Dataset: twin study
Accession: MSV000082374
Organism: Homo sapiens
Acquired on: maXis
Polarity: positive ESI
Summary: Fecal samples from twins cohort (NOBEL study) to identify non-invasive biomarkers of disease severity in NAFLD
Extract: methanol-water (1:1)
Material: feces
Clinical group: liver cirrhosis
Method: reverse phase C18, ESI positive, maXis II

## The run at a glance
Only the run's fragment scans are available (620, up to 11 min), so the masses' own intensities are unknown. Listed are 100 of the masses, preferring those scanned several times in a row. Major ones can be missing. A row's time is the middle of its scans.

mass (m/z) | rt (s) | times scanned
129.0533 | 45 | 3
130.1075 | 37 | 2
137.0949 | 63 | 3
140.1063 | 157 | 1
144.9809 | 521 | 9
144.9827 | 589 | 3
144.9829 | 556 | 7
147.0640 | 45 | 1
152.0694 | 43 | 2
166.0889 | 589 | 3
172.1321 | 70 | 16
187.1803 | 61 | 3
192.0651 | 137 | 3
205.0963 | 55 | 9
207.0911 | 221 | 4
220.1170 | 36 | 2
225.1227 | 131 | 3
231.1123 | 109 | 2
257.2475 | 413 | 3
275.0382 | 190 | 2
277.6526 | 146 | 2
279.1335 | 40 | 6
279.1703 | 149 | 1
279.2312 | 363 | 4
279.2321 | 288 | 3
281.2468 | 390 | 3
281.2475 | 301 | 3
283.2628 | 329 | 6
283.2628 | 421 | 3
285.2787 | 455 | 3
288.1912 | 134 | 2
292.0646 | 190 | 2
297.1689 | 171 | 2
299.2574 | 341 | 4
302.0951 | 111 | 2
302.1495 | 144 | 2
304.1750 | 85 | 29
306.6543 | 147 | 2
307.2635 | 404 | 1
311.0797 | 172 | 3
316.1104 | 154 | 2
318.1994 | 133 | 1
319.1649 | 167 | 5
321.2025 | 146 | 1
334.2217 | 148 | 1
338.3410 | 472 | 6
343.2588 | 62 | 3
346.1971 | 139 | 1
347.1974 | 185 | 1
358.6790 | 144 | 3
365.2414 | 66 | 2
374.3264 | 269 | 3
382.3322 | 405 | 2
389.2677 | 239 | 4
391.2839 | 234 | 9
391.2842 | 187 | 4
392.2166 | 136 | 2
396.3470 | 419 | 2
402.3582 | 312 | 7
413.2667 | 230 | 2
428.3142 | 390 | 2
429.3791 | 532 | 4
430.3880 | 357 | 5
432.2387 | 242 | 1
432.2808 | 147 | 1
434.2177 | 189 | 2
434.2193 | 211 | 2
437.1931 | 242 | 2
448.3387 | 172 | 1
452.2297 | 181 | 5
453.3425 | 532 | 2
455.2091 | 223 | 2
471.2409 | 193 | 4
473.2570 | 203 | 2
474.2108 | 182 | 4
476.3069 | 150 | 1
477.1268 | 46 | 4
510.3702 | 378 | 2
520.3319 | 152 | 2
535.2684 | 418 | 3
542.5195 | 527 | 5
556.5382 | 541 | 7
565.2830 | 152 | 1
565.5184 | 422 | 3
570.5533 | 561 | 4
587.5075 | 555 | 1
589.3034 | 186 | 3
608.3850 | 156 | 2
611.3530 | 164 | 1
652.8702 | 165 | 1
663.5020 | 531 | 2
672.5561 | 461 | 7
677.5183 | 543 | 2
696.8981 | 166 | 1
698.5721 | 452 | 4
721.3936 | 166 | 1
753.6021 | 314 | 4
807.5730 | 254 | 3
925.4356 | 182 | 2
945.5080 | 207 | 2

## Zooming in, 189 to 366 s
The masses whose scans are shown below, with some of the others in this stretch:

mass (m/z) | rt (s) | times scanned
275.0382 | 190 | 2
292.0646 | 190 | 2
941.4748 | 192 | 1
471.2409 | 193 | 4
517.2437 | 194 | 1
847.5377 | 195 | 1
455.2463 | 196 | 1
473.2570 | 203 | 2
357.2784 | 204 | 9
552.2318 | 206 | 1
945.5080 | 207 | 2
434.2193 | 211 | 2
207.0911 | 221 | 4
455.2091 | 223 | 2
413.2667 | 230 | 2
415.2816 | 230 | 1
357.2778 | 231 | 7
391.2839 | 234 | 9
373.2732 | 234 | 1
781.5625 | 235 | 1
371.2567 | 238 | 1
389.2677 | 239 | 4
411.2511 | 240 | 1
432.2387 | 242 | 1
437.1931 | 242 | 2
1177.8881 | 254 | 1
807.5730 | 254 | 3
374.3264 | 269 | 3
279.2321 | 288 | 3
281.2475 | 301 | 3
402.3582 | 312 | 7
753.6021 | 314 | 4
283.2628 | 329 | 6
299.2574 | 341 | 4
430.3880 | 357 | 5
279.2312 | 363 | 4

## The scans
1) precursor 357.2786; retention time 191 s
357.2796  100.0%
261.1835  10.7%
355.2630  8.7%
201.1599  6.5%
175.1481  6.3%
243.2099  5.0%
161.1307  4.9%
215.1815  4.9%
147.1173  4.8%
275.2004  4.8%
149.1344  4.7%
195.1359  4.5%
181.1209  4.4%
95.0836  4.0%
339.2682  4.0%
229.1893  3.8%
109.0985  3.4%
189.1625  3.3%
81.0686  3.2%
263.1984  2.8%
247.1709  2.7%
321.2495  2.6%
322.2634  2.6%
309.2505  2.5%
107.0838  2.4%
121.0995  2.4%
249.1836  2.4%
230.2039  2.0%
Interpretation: Ion formula C24H37O2+; adduct and structure open.
Fragment ions:
m/z 357.2796 C24H37O2+ (precursor)
m/z 339.2682 C24H35O+ loss of H2O
m/z 275.2004 C18H27O2+ loss of C6H10
m/z 263.1984 C17H27O2+ loss of C7H10
m/z 261.1835 C17H25O2+ loss of C7H12
m/z 249.1836 C16H25O2+ loss of C8H12
m/z 243.2099 C18H27+ loss of C6H10O2
m/z 195.1359 C12H19O2+ loss of C12H18
m/z 189.1625 C14H21+ loss of C10H16O2
m/z 181.1209 C11H17O2+ loss of C13H20
m/z 175.1481 C13H19+ loss of C11H18O2
m/z 161.1307 C12H17+ loss of C12H20O2
m/z 147.1173 C11H15+
m/z 121.0995 C9H13+
m/z 107.0838 C8H11+
m/z 95.0836 C7H11+
m/z 81.0686 C6H9+

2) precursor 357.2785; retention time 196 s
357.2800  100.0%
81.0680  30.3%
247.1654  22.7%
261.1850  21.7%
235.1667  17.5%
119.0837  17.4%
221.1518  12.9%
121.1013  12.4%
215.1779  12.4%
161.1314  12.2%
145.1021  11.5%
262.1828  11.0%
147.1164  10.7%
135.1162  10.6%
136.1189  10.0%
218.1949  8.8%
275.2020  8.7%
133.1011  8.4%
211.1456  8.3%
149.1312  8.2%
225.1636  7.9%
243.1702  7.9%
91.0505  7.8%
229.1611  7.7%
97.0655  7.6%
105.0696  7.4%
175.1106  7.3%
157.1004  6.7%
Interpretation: Ion formula C24H37O2+; adduct and structure open.
Fragment ions:
m/z 357.2800 C24H37O2+ (precursor)
m/z 261.1850 C17H25O2+ loss of C7H12
m/z 247.1654 C16H23O2+ loss of C8H14
m/z 235.1667 C15H23O2+ loss of C9H14
m/z 225.1636 C17H21+ loss of C7H16O2
m/z 221.1518 C14H21O2+ loss of C10H16
m/z 215.1779 C16H23+ loss of C8H14O2
m/z 211.1456 C16H19+ loss of C8H18O2
m/z 175.1106 C12H15O+ loss of C12H22O
m/z 161.1314 C12H17+ loss of C12H20O2
m/z 157.1004 C12H13+
m/z 149.1312 C11H17+
m/z 147.1164 C11H15+
m/z 135.1162 C10H15+
m/z 133.1011 C10H13+
m/z 121.1013 C9H13+
m/z 119.0837 C9H11+
m/z 105.0696 C8H9+
m/z 97.0655 C6H9O+
m/z 81.0680 C6H9+

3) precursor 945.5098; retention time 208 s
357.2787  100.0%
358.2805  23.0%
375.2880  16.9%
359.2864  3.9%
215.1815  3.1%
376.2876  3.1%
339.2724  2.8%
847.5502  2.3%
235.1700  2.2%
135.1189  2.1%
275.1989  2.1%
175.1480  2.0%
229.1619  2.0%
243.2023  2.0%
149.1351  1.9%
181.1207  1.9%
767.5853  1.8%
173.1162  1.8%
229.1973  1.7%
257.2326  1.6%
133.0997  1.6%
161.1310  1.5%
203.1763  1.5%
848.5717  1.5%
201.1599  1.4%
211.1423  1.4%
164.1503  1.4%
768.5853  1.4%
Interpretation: Ion formula C48H81O14S2+; adduct and structure open. Likely class: Steroids and steroid derivatives.
Possible structures for C24H40O7S [2M+H]+ (probability):
Ursodeoxycholic acid 3-sulfate, CC(CCC(=O)O)C1CCC2C3C(O)CC4CC(OS(=O)(=O)O)CCC4(C)C3CCC12C, p=0.13
CC(CCC(=O)O)C1CCC2C3CCC4CC(OS(=O)(=O)O)CCC4(C)C3CC(O)C12C, p=0.12
deoxycholic acid 12-sulfate, CC(CCC(=O)O)C1CCC2C3CCC4CC(O)CCC4(C)C3CC(OS(=O)(=O)O)C12C, p=0.06
Chenodeoxycholic acid sulfate, CC(CCC(=O)O)C1CCC2C3C(OS(=O)(=O)O)CC4CC(O)CCC4(C)C3CCC12C, p=0.04
other, p=0.65

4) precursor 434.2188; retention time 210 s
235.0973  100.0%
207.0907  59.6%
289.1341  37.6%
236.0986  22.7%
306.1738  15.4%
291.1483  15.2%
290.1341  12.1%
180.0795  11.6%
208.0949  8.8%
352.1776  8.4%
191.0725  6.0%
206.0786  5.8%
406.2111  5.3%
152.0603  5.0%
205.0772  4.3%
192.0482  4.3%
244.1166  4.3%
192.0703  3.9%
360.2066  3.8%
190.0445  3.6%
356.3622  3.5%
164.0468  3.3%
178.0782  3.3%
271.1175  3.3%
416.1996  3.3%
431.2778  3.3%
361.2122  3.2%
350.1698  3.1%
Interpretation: Ion formula C24H28N5O3+; adduct and structure open.
Fragment ions:
m/z 291.1483 C19H19N2O+ loss of C5H9N3O2
m/z 289.1341 C19H17N2O+ loss of C5H11N3O2
m/z 244.1166 C12H14N5O+ loss of C12H14O2
m/z 235.0973 C14H11N4+ loss of C10H17NO3
m/z 207.0907 C14H11N2+
m/z 180.0795 C13H10N+

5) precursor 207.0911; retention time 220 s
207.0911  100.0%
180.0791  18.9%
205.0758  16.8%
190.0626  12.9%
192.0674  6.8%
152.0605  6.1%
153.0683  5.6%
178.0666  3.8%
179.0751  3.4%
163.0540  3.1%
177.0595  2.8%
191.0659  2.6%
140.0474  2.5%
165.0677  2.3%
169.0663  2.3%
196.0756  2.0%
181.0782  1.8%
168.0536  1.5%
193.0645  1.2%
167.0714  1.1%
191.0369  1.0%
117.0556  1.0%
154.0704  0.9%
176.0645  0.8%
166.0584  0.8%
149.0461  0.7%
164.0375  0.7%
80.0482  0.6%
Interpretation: Ion formula C14H11N2+; adduct and structure open.
Fragment ions:
m/z 207.0911 C14H11N2+ (precursor)
m/z 190.0626 C14H8N+ loss of NH3
m/z 180.0791 C13H10N+ loss of HCN
m/z 165.0677 C13H9+ loss of CH2N2
m/z 163.0540 C13H7+ loss of CH4N2
m/z 153.0683 C12H9+ loss of C2H2N2
m/z 140.0474 C10H6N+ loss of C4H5N

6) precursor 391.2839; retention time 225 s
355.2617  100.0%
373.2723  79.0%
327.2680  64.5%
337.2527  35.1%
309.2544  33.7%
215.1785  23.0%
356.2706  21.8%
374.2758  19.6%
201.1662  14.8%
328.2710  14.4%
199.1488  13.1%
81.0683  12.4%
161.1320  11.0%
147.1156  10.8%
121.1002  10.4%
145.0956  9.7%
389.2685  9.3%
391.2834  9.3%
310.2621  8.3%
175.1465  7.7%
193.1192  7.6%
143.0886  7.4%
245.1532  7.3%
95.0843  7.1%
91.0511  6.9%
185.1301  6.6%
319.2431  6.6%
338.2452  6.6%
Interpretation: Tentative: 12-Ketolithocholic acid (C24H38O4, [M+H]+), CC(CCC(=O)O)C1CCC2C3CCC4CC(O)CCC4(C)C3CC(=O)C12C, or a close isomer.
Fragment ions:
m/z 391.2834 C24H39O4+ (precursor)
m/z 373.2723 C24H37O3+ loss of H2O
m/z 355.2617 C24H35O2+ loss of 2 H2O
m/z 337.2527 C24H33O+ loss of 3 H2O
m/z 327.2680 C23H35O+ loss of CH2O2 + H2O
m/z 319.2431 C24H31+
m/z 309.2544 C23H33+
m/z 245.1532 C16H21O2+ loss of C8H18O2
m/z 215.1785 C16H23+ loss of C8H16O4
m/z 199.1488 C15H19+ loss of C9H20O4
m/z 185.1301 C14H17+
m/z 175.1465 C13H19+
m/z 161.1320 C12H17+
m/z 147.1156 C11H15+
m/z 121.1002 C9H13+
m/z 95.0843 C7H11+

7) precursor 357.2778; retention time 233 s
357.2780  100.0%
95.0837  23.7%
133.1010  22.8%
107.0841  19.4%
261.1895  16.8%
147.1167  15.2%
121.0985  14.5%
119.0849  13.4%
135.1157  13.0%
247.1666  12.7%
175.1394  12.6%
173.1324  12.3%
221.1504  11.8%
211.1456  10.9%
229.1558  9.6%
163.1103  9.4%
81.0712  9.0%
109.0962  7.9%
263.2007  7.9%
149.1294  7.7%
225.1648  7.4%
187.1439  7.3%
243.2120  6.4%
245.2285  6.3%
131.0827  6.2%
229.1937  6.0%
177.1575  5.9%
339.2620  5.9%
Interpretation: Ion formula C24H37O2+; adduct and structure open.
Possible structures for C24H40O4 [M+H-2H2O]+ (probability):
CC(CCC(=O)O)C1CCC2C3(O)CCC4CCCCC4(C)C3CC(O)C12C, p=0.05
Deoxycholic acid, CC(CCC(=O)O)C1CCC2C3CCC4CC(O)CCC4(C)C3CC(O)C12C, p=0.05
11beta,12beta-Dihydroxy-5beta-cholan-24-oic Acid, CC(CCC(=O)O)C1CCC2C3CCC4CCCCC4(C)C3C(O)C(O)C12C, p=0.03
other, p=0.87
Fragment ions:
m/z 357.2780 C24H37O2+ (precursor)
m/z 263.2007 C17H27O2+ loss of C7H10
m/z 247.1666 C16H23O2+ loss of C8H14
m/z 229.1937 C17H25+ loss of C7H12O2
m/z 229.1558 C16H21O+ loss of C8H16O
m/z 221.1504 C14H21O2+ loss of C10H16
m/z 211.1456 C16H19+ loss of C8H18O2
m/z 173.1324 C13H17+ loss of C11H20O2
m/z 163.1103 C11H15O+ loss of C13H22O
m/z 147.1167 C11H15+
m/z 135.1157 C10H15+
m/z 133.1010 C10H13+
m/z 119.0849 C9H11+
m/z 107.0841 C8H11+
m/z 95.0837 C7H11+

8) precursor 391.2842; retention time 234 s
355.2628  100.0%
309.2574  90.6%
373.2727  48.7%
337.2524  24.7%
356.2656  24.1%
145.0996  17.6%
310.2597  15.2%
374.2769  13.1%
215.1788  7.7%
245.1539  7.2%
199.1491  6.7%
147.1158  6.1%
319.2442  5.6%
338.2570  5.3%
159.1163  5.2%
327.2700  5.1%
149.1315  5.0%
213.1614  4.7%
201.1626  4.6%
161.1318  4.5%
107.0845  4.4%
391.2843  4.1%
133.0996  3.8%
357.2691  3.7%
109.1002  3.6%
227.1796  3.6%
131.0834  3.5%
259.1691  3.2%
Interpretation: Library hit: 12-Ketolithocholic acid; C24H38O4; [M+H]+; CC(CCC(=O)O)C1CCC2C3CCC4CC(O)CCC4(C)C3CC(=O)C12C.
Fragment ions:
m/z 391.2843 C24H39O4+ (precursor)
m/z 373.2727 C24H37O3+ loss of H2O
m/z 355.2628 C24H35O2+ loss of 2 H2O
m/z 337.2524 C24H33O+ loss of 3 H2O
m/z 309.2574 C23H33+
m/z 259.1691 C17H23O2+ loss of C7H16O2
m/z 245.1539 C16H21O2+ loss of C8H18O2
m/z 227.1796 C17H23+ loss of C7H16O4
m/z 215.1788 C16H23+ loss of C8H16O4
m/z 213.1614 C16H21+ loss of C8H18O4
m/z 201.1626 C15H21+ loss of C9H18O4
m/z 161.1318 C12H17+
m/z 159.1163 C12H15+
m/z 149.1315 C11H17+
m/z 147.1158 C11H15+
m/z 145.0996 C11H13+
m/z 133.0996 C10H13+
m/z 131.0834 C10H11+
m/z 109.1002 C8H13+
m/z 107.0845 C8H11+

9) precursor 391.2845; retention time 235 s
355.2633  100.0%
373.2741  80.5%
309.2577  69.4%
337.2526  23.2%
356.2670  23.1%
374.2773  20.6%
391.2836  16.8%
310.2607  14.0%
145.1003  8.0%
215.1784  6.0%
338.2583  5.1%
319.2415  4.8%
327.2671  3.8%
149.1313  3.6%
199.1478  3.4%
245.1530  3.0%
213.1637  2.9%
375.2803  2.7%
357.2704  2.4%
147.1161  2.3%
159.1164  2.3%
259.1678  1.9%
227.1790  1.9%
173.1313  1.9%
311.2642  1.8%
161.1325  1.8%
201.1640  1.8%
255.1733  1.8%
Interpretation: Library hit: 12-Ketolithocholic acid; C24H38O4; [M+H]+; CC(CCC(=O)O)C1CCC2C3CCC4CC(O)CCC4(C)C3CC(=O)C12C. Isomers are not excluded.
Fragment ions:
m/z 391.2836 C24H39O4+ (precursor)
m/z 373.2741 C24H37O3+ loss of H2O
m/z 355.2633 C24H35O2+ loss of 2 H2O
m/z 337.2526 C24H33O+ loss of 3 H2O
m/z 327.2671 C23H35O+ loss of CH2O2 + H2O
m/z 319.2415 C24H31+
m/z 309.2577 C23H33+
m/z 259.1678 C17H23O2+ loss of C7H16O2
m/z 245.1530 C16H21O2+ loss of C8H18O2
m/z 227.1790 C17H23+ loss of C7H16O4
m/z 215.1784 C16H23+ loss of C8H16O4
m/z 213.1637 C16H21+ loss of C8H18O4
m/z 201.1640 C15H21+ loss of C9H18O4
m/z 199.1478 C15H19+ loss of C9H20O4
m/z 161.1325 C12H17+
m/z 149.1313 C11H17+
m/z 145.1003 C11H13+

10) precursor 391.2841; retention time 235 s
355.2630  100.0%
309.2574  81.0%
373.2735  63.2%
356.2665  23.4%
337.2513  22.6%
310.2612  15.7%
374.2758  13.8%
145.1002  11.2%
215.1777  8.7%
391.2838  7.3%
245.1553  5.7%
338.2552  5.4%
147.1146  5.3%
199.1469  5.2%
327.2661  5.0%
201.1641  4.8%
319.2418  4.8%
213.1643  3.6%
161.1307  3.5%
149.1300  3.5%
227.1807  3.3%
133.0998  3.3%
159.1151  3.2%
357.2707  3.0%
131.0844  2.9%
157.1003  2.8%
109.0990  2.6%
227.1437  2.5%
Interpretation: Neutral formula C24H38O4 ([M+H]+); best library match 12-Ketolithocholic acid, SMILES CC(CCC(=O)O)C1CCC2C3CCC4CC(O)CCC4(C)C3CC(=O)C12C. Stereochemistry is not determined.
Fragment ions:
m/z 391.2838 C24H39O4+ (precursor)
m/z 373.2735 C24H37O3+ loss of H2O
m/z 355.2630 C24H35O2+ loss of 2 H2O
m/z 337.2513 C24H33O+ loss of 3 H2O
m/z 327.2661 C23H35O+ loss of CH2O2 + H2O
m/z 319.2418 C24H31+
m/z 309.2574 C23H33+
m/z 215.1777 C16H23+ loss of C8H16O4
m/z 213.1643 C16H21+ loss of C8H18O4
m/z 201.1641 C15H21+ loss of C9H18O4
m/z 199.1469 C15H19+ loss of C9H20O4
m/z 161.1307 C12H17+
m/z 149.1300 C11H17+
m/z 145.1002 C11H13+

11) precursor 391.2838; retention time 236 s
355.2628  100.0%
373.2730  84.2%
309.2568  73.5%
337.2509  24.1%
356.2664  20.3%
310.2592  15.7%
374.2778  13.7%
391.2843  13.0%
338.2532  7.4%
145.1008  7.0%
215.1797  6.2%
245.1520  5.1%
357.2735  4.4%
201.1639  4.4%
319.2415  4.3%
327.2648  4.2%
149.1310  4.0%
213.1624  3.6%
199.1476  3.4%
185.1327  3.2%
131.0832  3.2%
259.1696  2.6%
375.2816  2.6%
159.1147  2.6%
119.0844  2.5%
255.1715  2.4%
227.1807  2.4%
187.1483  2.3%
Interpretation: C24H38O4, seen as [M+H]+. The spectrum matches 12-Ketolithocholic acid, C(C)(CCC(=O)O)C1CCC2C3CCC4CC(O)CCC4(C)C3CC(=O)C12C (MSI level 2).
Fragment ions:
m/z 391.2843 C24H39O4+ (precursor)
m/z 373.2730 C24H37O3+ loss of H2O
m/z 355.2628 C24H35O2+ loss of 2 H2O
m/z 337.2509 C24H33O+ loss of 3 H2O
m/z 327.2648 C23H35O+ loss of CH2O2 + H2O
m/z 319.2415 C24H31+
m/z 309.2568 C23H33+
m/z 259.1696 C17H23O2+ loss of C7H16O2
m/z 245.1520 C16H21O2+ loss of C8H18O2
m/z 215.1797 C16H23+ loss of C8H16O4
m/z 213.1624 C16H21+ loss of C8H18O4
m/z 201.1639 C15H21+ loss of C9H18O4
m/z 199.1476 C15H19+ loss of C9H20O4
m/z 149.1310 C11H17+
m/z 145.1008 C11H13+

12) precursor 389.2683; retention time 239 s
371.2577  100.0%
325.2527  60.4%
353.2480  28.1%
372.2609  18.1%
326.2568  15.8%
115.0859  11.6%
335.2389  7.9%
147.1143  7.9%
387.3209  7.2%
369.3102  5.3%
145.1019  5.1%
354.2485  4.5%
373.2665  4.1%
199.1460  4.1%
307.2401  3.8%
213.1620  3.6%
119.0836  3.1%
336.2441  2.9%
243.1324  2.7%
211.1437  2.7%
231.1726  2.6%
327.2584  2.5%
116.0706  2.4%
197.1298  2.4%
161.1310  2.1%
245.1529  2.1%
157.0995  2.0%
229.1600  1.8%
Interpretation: Ion formula C24H37O4+; adduct and structure open.
Fragment ions:
m/z 371.2577 C24H35O3+ loss of H2O
m/z 353.2480 C24H33O2+ loss of 2 H2O
m/z 325.2527 C23H33O+ loss of CH2O2 + H2O
m/z 199.1460 C15H19+ loss of C9H18O4
m/z 147.1143 C11H15+
m/z 145.1019 C11H13+

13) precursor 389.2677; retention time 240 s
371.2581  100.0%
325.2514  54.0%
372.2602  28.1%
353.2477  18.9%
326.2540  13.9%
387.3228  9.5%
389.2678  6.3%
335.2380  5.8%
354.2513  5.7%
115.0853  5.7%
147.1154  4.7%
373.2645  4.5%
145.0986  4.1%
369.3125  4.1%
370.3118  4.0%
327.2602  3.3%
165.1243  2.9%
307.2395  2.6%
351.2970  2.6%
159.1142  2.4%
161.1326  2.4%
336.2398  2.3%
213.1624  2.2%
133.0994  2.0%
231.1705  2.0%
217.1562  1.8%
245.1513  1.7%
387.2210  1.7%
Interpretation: Ion formula C24H37O4+; adduct and structure open. Likely class: Steroids and steroid derivatives.
Fragment ions:
m/z 389.2678 C24H37O4+ (precursor)
m/z 371.2581 C24H35O3+ loss of H2O
m/z 353.2477 C24H33O2+ loss of 2 H2O
m/z 335.2380 C24H31O+ loss of 3 H2O
m/z 325.2514 C23H33O+ loss of CH2O2 + H2O
m/z 147.1154 C11H15+
m/z 145.0986 C11H13+

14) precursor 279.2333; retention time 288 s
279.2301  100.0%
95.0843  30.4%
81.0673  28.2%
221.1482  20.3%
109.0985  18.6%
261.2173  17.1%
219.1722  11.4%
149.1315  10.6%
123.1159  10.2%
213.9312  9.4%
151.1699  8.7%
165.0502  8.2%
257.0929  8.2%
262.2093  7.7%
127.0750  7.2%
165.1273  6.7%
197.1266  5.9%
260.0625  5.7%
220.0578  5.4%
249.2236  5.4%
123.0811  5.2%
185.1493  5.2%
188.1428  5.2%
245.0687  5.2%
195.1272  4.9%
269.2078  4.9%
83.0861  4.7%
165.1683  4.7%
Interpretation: Best ion formula, uncertain: C18H31O2+.

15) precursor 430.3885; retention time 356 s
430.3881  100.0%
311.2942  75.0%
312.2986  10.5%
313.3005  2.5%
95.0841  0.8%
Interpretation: [M]+ of C25H52NO4; a weak lead is bis(2-hydroxyethyl)-methyl-(2-octadecanoyloxyethyl)azanium, CCCCCCCCCCCCCCCCCC(=O)OCC[N+](C)(CCO)CCO or something close to it.
Fragment ions:
m/z 430.3881 C25H52NO4+ (precursor)
m/z 311.2942 C20H39O2+ loss of C5H13NO2

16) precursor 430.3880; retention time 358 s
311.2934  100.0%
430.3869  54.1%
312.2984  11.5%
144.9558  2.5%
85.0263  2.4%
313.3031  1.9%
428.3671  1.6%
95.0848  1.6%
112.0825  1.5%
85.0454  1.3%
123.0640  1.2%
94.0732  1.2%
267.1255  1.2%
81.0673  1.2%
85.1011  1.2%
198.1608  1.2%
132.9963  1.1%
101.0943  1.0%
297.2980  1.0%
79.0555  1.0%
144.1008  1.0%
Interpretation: [M]+ of C25H52NO4; a weak lead is bis(2-hydroxyethyl)-methyl-(2-octadecanoyloxyethyl)azanium, CCCCCCCCCCCCCCCCCC(=O)OCC[N+](C)(CCO)CCO or something close to it.
Fragment ions:
m/z 430.3869 C25H52NO4+ (precursor)
m/z 311.2934 C20H39O2+ loss of C5H13NO2

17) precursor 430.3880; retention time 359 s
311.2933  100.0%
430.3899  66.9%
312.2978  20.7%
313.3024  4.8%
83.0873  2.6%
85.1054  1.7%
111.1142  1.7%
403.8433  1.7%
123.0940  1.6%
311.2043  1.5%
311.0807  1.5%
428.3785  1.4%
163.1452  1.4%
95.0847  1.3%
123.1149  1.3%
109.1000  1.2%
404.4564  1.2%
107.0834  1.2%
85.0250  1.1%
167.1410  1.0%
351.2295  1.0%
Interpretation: [M]+ of C25H52NO4; a weak lead is bis(2-hydroxyethyl)-methyl-(2-octadecanoyloxyethyl)azanium, CCCCCCCCCCCCCCCCCC(=O)OCC[N+](C)(CCO)CCO or something close to it.
Fragment ions:
m/z 430.3899 C25H52NO4+ (precursor)
m/z 311.2933 C20H39O2+ loss of C5H13NO2

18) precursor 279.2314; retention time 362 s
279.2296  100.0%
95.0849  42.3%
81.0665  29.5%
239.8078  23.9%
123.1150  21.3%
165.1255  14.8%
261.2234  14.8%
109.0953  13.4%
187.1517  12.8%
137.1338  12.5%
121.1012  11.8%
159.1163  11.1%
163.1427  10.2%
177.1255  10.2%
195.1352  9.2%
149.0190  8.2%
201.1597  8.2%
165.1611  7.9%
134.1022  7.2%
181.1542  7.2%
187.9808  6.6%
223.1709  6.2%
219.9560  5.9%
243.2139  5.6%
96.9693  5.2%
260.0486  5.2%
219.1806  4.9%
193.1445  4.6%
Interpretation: Ion formula C18H31O2+; adduct and structure open.

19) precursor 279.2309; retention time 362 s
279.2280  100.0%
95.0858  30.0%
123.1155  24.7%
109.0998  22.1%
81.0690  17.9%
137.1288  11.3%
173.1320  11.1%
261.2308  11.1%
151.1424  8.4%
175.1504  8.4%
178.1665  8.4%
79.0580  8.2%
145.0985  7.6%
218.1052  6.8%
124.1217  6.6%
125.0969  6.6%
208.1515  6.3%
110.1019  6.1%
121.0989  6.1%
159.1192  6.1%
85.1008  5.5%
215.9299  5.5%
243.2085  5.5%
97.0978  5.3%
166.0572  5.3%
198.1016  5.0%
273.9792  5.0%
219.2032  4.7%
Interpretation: Ion formula C18H31O2+; adduct and structure open.

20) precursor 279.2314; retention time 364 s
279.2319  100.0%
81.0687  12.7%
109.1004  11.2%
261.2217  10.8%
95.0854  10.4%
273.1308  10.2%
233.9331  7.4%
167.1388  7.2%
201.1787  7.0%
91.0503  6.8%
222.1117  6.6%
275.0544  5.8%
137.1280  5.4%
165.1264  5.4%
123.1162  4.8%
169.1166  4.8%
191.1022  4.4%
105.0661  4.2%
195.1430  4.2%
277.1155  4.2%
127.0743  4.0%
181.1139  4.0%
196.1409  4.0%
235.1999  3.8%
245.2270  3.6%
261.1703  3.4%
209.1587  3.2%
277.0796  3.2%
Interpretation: Best ion formula, uncertain: C18H31O2+.

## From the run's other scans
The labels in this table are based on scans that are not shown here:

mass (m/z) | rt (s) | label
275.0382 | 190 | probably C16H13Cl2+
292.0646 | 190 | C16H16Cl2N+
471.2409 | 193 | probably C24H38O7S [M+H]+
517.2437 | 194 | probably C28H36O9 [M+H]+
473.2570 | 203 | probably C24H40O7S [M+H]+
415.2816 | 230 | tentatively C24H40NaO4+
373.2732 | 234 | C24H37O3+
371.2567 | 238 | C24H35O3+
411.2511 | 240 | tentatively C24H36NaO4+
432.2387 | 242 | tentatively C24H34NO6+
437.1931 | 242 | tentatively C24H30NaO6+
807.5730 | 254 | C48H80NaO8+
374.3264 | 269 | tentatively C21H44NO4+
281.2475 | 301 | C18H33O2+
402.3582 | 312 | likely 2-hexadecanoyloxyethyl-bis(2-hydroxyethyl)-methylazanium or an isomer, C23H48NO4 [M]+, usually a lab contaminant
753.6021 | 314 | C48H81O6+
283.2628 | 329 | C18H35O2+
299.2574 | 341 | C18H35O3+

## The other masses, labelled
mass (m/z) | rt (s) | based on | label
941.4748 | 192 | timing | probably [2M+H]+ of the molecule that gives 471.2409 (C24H38O7S)
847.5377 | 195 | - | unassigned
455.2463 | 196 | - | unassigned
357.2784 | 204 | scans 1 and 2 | C24H37O2+
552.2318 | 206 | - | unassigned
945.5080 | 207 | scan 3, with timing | probably [2M+H]+ of the molecule that gives 473.2570 (C24H40O7S)
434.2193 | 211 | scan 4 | C24H28N5O3+
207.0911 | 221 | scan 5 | C14H11N2+
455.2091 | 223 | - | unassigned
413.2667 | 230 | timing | probably [M+Na]+ of the molecule that gives 391.2839 (putatively 12-Ketolithocholic acid)
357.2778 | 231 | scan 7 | C24H37O2+
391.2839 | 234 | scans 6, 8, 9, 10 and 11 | putatively 12-Ketolithocholic acid, C24H38O4 [M+H]+
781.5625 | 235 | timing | probably [2M+H]+ of the molecule that gives 391.2839 (putatively 12-Ketolithocholic acid)
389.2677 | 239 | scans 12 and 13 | C24H37O4+
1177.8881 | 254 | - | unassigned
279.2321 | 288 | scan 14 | tentatively C18H31O2+
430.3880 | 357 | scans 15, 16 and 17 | tentatively bis(2-hydroxyethyl)-methyl-(2-octadecanoyloxyethyl)azanium or an isomer, C25H52NO4 [M]+, usually a lab contaminant
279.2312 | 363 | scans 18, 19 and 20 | probably C18H31O2+

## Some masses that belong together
- At 193 s, 2 masses probably come from one molecule, C24H38O7S: 471.2409 [M+H]+ and 941.4748 [2M+H]+.
- At 203 s, 2 masses probably come from one molecule, C24H40O7S: 473.2570 [M+H]+ and 945.5080 [2M+H]+.
- At 234 s, 3 masses probably come from one molecule, putatively 12-Ketolithocholic acid (C24H38O4): 391.2839 [M+H]+, 413.2667 [M+Na]+ and 781.5625 [2M+H]+.